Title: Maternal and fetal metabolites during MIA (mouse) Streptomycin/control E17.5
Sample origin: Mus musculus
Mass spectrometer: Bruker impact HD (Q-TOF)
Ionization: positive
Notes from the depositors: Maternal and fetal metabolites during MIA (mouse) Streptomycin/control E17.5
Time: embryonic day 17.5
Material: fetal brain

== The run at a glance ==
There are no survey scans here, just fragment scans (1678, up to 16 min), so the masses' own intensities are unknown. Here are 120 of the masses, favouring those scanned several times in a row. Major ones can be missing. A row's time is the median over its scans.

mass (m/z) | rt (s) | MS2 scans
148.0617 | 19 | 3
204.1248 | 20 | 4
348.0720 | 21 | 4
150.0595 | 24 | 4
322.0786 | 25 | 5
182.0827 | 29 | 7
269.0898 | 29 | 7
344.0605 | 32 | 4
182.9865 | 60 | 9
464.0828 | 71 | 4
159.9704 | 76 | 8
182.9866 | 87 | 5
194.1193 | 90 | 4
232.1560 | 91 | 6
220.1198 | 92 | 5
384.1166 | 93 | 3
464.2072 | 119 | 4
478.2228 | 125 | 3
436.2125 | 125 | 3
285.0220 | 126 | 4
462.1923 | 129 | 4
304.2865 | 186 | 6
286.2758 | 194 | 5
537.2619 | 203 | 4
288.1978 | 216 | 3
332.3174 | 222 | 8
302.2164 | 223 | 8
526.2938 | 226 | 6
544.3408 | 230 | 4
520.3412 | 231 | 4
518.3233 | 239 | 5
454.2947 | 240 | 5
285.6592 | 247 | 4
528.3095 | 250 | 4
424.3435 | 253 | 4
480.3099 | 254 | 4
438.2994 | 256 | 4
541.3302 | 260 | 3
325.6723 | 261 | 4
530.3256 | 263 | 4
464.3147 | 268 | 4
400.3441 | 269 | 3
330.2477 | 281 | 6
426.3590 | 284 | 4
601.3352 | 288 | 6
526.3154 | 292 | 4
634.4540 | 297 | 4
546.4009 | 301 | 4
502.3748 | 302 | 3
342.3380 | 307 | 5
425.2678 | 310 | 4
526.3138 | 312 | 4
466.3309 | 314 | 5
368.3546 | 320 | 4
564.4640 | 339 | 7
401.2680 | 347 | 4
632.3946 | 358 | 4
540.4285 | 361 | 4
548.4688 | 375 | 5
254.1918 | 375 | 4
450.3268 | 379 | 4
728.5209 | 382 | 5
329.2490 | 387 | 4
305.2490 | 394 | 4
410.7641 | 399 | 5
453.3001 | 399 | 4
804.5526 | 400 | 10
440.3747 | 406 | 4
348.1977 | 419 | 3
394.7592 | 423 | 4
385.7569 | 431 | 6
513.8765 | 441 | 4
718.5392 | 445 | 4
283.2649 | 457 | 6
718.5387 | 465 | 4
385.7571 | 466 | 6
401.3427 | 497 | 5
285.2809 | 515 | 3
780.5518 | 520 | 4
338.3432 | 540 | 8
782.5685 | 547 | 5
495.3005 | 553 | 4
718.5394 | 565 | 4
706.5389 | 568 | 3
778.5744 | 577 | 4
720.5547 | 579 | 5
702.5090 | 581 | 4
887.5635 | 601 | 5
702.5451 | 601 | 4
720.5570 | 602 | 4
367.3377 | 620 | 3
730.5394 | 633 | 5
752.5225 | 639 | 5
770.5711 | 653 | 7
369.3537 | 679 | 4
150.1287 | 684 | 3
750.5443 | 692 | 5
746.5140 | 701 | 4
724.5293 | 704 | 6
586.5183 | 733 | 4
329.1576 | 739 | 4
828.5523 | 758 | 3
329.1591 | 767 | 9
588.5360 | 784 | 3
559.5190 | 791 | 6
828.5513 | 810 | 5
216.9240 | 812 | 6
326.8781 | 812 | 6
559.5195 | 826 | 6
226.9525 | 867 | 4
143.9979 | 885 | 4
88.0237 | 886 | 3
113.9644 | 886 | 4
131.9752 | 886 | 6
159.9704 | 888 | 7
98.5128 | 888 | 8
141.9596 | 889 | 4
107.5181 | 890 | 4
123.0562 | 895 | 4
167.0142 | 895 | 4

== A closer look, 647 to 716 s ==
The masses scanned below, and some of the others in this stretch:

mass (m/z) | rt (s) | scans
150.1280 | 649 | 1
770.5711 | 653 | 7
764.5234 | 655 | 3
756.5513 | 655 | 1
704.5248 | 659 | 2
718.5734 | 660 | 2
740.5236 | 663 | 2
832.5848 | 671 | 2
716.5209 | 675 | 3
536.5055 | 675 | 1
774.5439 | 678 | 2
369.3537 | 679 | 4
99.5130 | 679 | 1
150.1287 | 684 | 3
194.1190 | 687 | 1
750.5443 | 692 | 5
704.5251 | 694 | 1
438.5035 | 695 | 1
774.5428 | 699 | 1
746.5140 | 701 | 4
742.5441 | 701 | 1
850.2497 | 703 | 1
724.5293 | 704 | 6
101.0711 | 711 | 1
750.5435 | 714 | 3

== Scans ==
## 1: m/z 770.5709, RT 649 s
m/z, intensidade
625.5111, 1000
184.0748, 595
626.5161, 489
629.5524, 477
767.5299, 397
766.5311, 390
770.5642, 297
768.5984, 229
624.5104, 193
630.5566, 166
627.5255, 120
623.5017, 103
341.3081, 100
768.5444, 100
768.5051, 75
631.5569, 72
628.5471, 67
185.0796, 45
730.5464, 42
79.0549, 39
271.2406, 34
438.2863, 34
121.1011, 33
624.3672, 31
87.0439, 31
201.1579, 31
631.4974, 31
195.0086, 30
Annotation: The ion is C43H81NO8P+. Likely class: Glycerophospholipids.
Peak assignments: 730.5464: C40H77NO8P+ loss of C3H4; 629.5524: C41H73O4+ loss of C2H8NO4P; 628.5471: C37H75NO4P+ loss of C6H6O4; 624.5104: C37H71NO4P+ loss of C6H10O4; 341.3081: C21H41O3+

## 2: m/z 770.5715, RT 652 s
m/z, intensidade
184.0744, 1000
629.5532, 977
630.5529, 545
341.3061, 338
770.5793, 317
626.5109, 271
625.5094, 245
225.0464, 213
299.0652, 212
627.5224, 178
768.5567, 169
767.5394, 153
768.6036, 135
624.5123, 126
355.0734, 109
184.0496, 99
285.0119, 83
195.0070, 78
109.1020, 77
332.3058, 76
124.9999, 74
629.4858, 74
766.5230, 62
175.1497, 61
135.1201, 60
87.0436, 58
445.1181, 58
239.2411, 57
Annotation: The ion is C43H81NO8P+. Likely class: Glycerophospholipids.
Peak assignments: 770.5793: C43H81NO8P+ (precursor); 630.5529: C40H72NO4+ loss of C3H9O4P; 629.5532: C41H73O4+ loss of C2H8NO4P; 624.5123: C37H71NO4P+ loss of C6H10O4; 341.3061: C21H41O3+; 239.2411: C16H31O+; 184.0744: C5H15NO4P+; 175.1497: C13H19+; 124.9999: C2H6O4P+; 109.1020: C8H13+; 87.0436: C4H7O2+

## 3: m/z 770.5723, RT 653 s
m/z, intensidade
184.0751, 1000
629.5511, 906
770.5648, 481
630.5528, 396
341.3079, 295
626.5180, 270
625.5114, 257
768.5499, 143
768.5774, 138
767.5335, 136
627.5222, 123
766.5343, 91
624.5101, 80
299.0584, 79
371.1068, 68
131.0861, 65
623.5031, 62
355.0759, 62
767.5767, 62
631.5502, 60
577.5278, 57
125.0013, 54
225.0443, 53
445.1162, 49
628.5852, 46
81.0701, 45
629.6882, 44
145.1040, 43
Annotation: The ion is C43H81NO8P+. Likely class: Glycerophospholipids.
Peak assignments: 770.5648: C43H81NO8P+ (precursor); 629.5511: C41H73O4+ loss of C2H8NO4P; 624.5101: C37H71NO4P+ loss of C6H10O4; 577.5278: C37H69O4+ loss of C6H12NO4P; 341.3079: C21H41O3+; 131.0861: C10H11+; 125.0013: C2H6O4P+; 81.0701: C6H9+

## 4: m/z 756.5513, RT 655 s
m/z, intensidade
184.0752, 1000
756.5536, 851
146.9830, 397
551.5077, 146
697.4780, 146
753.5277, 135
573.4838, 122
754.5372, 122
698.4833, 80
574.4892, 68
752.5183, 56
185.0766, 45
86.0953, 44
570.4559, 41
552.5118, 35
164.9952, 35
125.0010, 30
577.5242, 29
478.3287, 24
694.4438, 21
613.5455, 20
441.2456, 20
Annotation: Best ion formula, uncertain: C42H79NO8P+. A better scan would help confirm this.
Peak assignments: 756.5536: C42H79NO8P+ (precursor); 698.4833: C38H69NO8P+ loss of C4H10; 697.4780: C39H70O8P+ loss of C3H9N; 574.4892: C36H64NO4+ loss of C6H15O4P; 570.4559: C29H65NO7P+ loss of C13H14O; 551.5077: C35H67O4+; 86.0953: C5H12N+

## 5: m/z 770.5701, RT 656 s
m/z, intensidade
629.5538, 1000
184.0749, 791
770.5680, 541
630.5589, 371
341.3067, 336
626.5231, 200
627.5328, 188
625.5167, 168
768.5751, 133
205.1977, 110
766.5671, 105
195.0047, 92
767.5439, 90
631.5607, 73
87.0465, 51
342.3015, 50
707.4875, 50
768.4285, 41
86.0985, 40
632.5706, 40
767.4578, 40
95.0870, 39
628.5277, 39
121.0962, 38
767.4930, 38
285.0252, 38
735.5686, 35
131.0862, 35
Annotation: The ion is C43H81NO8P+. Likely class: Glycerophospholipids.
Peak assignments: 770.5680: C43H81NO8P+ (precursor); 629.5538: C41H73O4+ loss of C2H8NO4P; 342.3015: C20H40NO3+; 341.3067: C21H41O3+; 205.1977: C15H25+; 195.0047: C5H8O6P+; 87.0465: C4H7O2+; 86.0985: C5H12N+

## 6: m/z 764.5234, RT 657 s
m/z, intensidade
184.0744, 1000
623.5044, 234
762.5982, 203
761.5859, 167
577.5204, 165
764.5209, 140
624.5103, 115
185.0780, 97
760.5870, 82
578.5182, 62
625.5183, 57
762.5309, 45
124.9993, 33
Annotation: The ion is C43H75NO8P+. Likely class: Glycerophospholipids.
Peak assignments: 764.5209: C43H75NO8P+ (precursor); 578.5182: C36H68NO4+ loss of C7H7O4P; 184.0744: C5H15NO4P+

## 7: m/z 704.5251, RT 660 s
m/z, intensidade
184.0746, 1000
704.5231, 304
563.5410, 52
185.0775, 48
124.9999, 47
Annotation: Level 3: PC 30:1 | C38H74NO8P | [M+H]+. Sum composition; the individual chains are not resolved.
Peak assignments: 704.5231: C38H75NO8P+ (precursor); 124.9999: C2H6O4P+

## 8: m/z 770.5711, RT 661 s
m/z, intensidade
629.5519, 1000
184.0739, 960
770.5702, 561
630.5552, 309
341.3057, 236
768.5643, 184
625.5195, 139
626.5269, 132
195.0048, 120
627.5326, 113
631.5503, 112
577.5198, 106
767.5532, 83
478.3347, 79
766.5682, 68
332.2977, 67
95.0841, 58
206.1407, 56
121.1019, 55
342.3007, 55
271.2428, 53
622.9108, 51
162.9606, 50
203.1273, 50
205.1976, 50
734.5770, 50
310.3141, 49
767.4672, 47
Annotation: The ion is C43H81NO8P+. Likely class: Glycerophospholipids.
Peak assignments: 770.5702: C43H81NO8P+ (precursor); 629.5519: C41H73O4+ loss of C2H8NO4P; 626.5269: C37H73NO4P+ loss of C6H8O4; 342.3007: C20H40NO3+; 341.3057: C21H41O3+; 332.2977: C22H38NO+; 310.3141: C20H40NO+; 271.2428: C20H31+; 206.1407: C9H20NO4+; 205.1976: C15H25+; 203.1273: C10H19O4+; 195.0048: C5H8O6P+; 184.0739: C5H15NO4P+; 121.1019: C9H13+

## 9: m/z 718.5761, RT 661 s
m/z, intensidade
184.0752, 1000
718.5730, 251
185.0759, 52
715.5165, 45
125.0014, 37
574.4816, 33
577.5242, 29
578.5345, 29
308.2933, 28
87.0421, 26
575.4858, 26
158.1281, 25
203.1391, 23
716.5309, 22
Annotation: Lipid: PC O-32:1 (C40H80NO7P, [M+H]+). Only the total of carbons and double bonds is known.

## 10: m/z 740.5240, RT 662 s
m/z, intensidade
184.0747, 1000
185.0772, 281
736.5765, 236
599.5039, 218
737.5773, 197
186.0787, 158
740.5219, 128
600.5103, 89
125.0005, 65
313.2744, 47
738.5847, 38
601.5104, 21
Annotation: The ion is C41H75NO8P+. Likely class: Glycerophospholipids.
Peak assignments: 740.5219: C41H75NO8P+ (precursor); 600.5103: C35H71NO4P+ loss of C6H4O4; 599.5039: C39H67O4+ loss of C2H8NO4P; 313.2744: C19H37O3+; 125.0005: C2H6O4P+

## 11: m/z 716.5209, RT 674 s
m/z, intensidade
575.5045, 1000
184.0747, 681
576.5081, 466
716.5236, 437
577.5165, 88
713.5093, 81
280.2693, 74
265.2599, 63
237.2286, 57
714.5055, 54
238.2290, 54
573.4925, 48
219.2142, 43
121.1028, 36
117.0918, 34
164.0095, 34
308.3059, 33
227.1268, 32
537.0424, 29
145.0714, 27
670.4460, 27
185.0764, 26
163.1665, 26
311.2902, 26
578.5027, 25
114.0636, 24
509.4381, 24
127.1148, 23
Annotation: The ion is C39H75NO8P+. Likely class: Glycerophospholipids.
Peak assignments: 716.5236: C39H75NO8P+ (precursor); 575.5045: C37H67O4+ loss of C2H8NO4P; 573.4925: C37H65O4+; 219.2142: C16H27+

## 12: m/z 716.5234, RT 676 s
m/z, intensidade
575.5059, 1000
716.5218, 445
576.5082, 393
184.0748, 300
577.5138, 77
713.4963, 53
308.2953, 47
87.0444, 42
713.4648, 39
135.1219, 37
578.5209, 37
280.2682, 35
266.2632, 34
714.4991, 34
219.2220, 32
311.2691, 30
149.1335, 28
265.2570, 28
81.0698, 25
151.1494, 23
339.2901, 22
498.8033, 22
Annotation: The ion is C39H75NO8P+. Likely class: Glycerophospholipids.
Peak assignments: 716.5218: C39H75NO8P+ (precursor); 575.5059: C37H67O4+ loss of C2H8NO4P; 308.2953: C20H38NO+; 87.0444: C4H7O2+

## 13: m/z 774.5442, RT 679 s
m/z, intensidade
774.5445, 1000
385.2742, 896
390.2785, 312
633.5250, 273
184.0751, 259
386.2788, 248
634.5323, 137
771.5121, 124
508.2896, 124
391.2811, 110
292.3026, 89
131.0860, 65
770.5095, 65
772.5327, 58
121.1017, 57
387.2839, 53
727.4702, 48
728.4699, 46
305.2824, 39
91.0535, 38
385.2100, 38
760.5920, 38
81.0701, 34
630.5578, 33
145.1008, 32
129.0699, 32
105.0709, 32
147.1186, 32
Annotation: The ion is C45H77NO7P+. Likely class: Glycerophospholipids.
Peak assignments: 774.5445: C45H77NO7P+ (precursor); 634.5323: C39H73NO3P+ loss of C6H4O4; 508.2896: C27H43NO6P+; 305.2824: C21H37O+; 292.3026: C20H38N+; 131.0860: C10H11+; 121.1017: C9H13+; 91.0535: C7H7+

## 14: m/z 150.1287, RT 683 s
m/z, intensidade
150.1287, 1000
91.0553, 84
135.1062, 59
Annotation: The ion is C10H16N+.
Peak assignments: 150.1287: C10H16N+ (precursor); 91.0553: C7H7+ loss of C3H9N

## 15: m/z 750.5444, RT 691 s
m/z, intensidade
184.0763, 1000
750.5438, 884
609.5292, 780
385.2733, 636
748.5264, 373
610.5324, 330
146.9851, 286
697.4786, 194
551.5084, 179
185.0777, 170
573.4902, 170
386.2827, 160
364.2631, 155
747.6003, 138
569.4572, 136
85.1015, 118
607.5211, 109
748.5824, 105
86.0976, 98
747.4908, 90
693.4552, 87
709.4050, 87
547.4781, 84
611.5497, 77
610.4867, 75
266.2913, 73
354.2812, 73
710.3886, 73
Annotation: The ion is C43H77NO7P+. Likely class: Glycerophospholipids.
Peak assignments: 750.5438: C43H77NO7P+ (precursor); 609.5292: C41H69O3+ loss of C2H8NO4P; 607.5211: C38H72O3P+ loss of C5H5NO4; 573.4902: C37H65O4+ loss of C6H12NO3P; 551.5084: C35H67O4+ loss of C8H10NO3P; 547.4781: C35H63O4+; 146.9851: C4H4O4P+; 86.0976: C5H12N+; 85.1015: C6H13+

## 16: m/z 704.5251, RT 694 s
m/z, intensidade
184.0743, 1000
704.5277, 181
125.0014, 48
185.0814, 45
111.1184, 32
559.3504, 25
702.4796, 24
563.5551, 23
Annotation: Lipid: PC 30:1 (C38H74NO8P, [M+H]+).
Peak assignments: 704.5277: C38H75NO8P+ (precursor); 185.0814: C9H13O4+; 184.0743: C5H15NO4P+; 125.0014: C2H6O4P+

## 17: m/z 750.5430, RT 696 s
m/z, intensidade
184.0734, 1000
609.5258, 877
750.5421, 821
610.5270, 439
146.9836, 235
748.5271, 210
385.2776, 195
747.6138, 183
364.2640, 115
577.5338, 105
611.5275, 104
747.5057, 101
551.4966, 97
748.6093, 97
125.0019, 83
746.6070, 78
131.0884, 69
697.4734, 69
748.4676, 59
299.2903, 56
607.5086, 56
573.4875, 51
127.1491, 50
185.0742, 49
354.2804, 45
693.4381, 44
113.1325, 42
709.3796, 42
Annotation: The ion is C43H77NO7P+. Likely class: Glycerophospholipids.
Peak assignments: 750.5421: C43H77NO7P+ (precursor); 184.0734: C5H15NO4P+; 146.9836: C4H4O4P+; 127.1491: C9H19+; 125.0019: C2H6O4P+; 113.1325: C8H17+

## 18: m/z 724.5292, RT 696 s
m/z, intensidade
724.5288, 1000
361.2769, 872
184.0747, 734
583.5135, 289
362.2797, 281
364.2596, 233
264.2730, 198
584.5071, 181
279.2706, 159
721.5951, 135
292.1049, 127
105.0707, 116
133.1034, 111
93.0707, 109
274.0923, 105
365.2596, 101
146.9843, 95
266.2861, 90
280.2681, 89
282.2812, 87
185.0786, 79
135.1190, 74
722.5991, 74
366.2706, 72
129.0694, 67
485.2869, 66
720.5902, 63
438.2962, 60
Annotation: The ion is C41H75NO7P+. Likely class: Glycerophospholipids.
Peak assignments: 724.5288: C41H75NO7P+ (precursor); 584.5071: C38H66NO3+ loss of C3H9O4P; 583.5135: C39H67O3+ loss of C2H8NO4P; 438.2962: C21H45NO6P+; 364.2596: C18H39NO4P+; 361.2769: C23H37O3+; 282.2812: C18H36NO+; 280.2681: C18H34NO+; 279.2706: C19H35O+; 266.2861: C18H36N+; 264.2730: C18H34N+; 146.9843: C4H4O4P+; 135.1190: C10H15+; 133.1034: C10H13+; 129.0694: C10H9+; 105.0707: C8H9+; 93.0707: C7H9+

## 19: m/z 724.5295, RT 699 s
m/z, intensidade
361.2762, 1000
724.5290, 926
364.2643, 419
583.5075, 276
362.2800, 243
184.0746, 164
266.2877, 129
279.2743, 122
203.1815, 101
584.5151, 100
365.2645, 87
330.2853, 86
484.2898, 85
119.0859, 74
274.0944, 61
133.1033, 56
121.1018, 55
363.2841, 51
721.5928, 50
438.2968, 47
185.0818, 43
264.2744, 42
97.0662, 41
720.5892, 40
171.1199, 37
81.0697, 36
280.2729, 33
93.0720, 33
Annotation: The ion is C41H75NO7P+. Likely class: Glycerophospholipids.
Peak assignments: 724.5290: C41H75NO7P+ (precursor); 584.5151: C35H71NO3P+ loss of C6H4O4; 484.2898: C25H43NO6P+; 438.2968: C21H45NO6P+; 361.2762: C23H37O3+; 266.2877: C18H36N+; 203.1815: C15H23+; 185.0818: C9H13O4+; 133.1033: C10H13+; 121.1018: C9H13+; 119.0859: C9H11+; 97.0662: C6H9O+

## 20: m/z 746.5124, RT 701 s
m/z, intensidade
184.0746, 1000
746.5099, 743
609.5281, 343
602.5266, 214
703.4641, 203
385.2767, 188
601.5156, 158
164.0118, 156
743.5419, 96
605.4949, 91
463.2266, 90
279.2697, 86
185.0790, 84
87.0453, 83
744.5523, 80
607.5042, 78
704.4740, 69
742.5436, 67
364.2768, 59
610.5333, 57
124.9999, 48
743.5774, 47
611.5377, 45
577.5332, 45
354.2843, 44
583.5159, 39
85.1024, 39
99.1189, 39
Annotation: The ion is C41H74NNaO7P+. Likely class: Glycerophospholipids. Another ion of the same compound would help confirm this.
Peak assignments: 746.5099: C41H74NNaO7P+ (precursor); 704.4740: C38H68NNaO7P+ loss of C3H6; 703.4641: C39H69NaO7P+ loss of C2H5N; 609.5281: C39H70NaO3+ loss of C2H4NO4P; 577.5332: C39H70NaO+ loss of C2H4NO6P; 463.2266: C23H37NaO6P+; 354.2843: C24H36NO+; 87.0453: C4H7O2+

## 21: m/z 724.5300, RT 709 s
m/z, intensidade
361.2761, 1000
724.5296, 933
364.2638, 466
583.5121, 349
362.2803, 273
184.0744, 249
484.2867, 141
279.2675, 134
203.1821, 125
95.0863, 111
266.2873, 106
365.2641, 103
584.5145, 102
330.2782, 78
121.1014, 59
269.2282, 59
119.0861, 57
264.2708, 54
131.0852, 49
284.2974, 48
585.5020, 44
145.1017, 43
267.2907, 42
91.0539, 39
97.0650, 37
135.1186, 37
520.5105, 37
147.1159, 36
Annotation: The ion is C41H75NO7P+. Likely class: Glycerophospholipids.
Peak assignments: 724.5296: C41H75NO7P+ (precursor); 585.5020: C35H70O4P+ loss of C6H5NO3; 583.5121: C39H67O3+ loss of C2H8NO4P; 484.2867: C25H43NO6P+; 361.2761: C23H37O3+; 284.2974: C18H38NO+; 279.2675: C19H35O+; 269.2282: C20H29+; 266.2873: C18H36N+; 264.2708: C18H34N+; 203.1821: C15H23+; 184.0744: C5H15NO4P+; 145.1017: C11H13+; 131.0852: C10H11+; 121.1014: C9H13+; 119.0861: C9H11+; 95.0863: C7H11+

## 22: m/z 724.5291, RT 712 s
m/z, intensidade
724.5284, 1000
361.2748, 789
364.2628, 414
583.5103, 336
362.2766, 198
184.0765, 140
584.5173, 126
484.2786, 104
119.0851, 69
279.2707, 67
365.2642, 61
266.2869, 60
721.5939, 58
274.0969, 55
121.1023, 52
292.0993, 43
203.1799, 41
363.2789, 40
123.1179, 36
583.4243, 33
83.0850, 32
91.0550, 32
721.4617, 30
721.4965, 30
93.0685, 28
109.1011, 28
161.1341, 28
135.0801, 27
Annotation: The ion is C41H75NO7P+. Likely class: Glycerophospholipids.
Peak assignments: 724.5284: C41H75NO7P+ (precursor); 584.5173: C35H71NO3P+ loss of C6H4O4; 583.5103: C39H67O3+ loss of C2H8NO4P; 361.2748: C23H37O3+; 279.2707: C19H35O+; 266.2869: C18H36N+; 203.1799: C15H23+; 123.1179: C9H15+; 121.1023: C9H13+; 119.0851: C9H11+; 91.0550: C7H7+; 83.0850: C6H11+

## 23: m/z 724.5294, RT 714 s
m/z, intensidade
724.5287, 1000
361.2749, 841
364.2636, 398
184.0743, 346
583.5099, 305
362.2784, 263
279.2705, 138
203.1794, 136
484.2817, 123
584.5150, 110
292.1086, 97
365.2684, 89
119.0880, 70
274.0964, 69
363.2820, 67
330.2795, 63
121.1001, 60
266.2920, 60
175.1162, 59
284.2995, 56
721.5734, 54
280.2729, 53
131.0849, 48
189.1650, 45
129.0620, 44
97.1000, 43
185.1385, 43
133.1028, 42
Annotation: The ion is C41H75NO7P+. Likely class: Glycerophospholipids.
Peak assignments: 724.5287: C41H75NO7P+ (precursor); 583.5099: C39H67O3+ loss of C2H8NO4P; 484.2817: C25H43NO6P+; 361.2749: C23H37O3+; 330.2795: C22H36NO+; 284.2995: C18H38NO+; 279.2705: C19H35O+; 203.1794: C15H23+; 189.1650: C14H21+; 184.0743: C5H15NO4P+; 133.1028: C10H13+; 131.0849: C10H11+; 121.1001: C9H13+; 119.0880: C9H11+; 97.1000: C7H13+

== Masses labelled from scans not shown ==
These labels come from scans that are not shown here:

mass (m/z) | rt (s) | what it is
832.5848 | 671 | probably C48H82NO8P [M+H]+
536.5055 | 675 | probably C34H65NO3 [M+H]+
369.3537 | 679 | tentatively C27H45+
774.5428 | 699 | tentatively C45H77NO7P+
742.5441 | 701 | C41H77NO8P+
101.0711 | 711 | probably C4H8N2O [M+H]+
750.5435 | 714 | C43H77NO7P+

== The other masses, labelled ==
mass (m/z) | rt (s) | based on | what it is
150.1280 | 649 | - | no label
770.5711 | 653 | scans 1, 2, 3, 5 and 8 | C43H81NO8P+
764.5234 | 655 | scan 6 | C43H75NO8P+
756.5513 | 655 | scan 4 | tentatively C42H79NO8P+
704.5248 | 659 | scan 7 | PC 30:1, C38H74NO8P [M+H]+
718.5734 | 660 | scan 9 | PC O-32:1, C40H80NO7P [M+H]+
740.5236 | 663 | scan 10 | C41H75NO8P+
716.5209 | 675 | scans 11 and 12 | C39H75NO8P+
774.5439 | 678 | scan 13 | C45H77NO7P+
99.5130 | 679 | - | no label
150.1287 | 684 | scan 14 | C10H16N+
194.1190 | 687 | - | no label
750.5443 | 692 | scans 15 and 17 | C43H77NO7P+
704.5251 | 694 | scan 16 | PC 30:1, C38H74NO8P [M+H]+
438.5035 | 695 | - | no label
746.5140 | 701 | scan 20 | probably C41H74NNaO7P+
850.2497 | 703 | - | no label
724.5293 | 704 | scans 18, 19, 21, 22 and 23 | C41H75NO7P+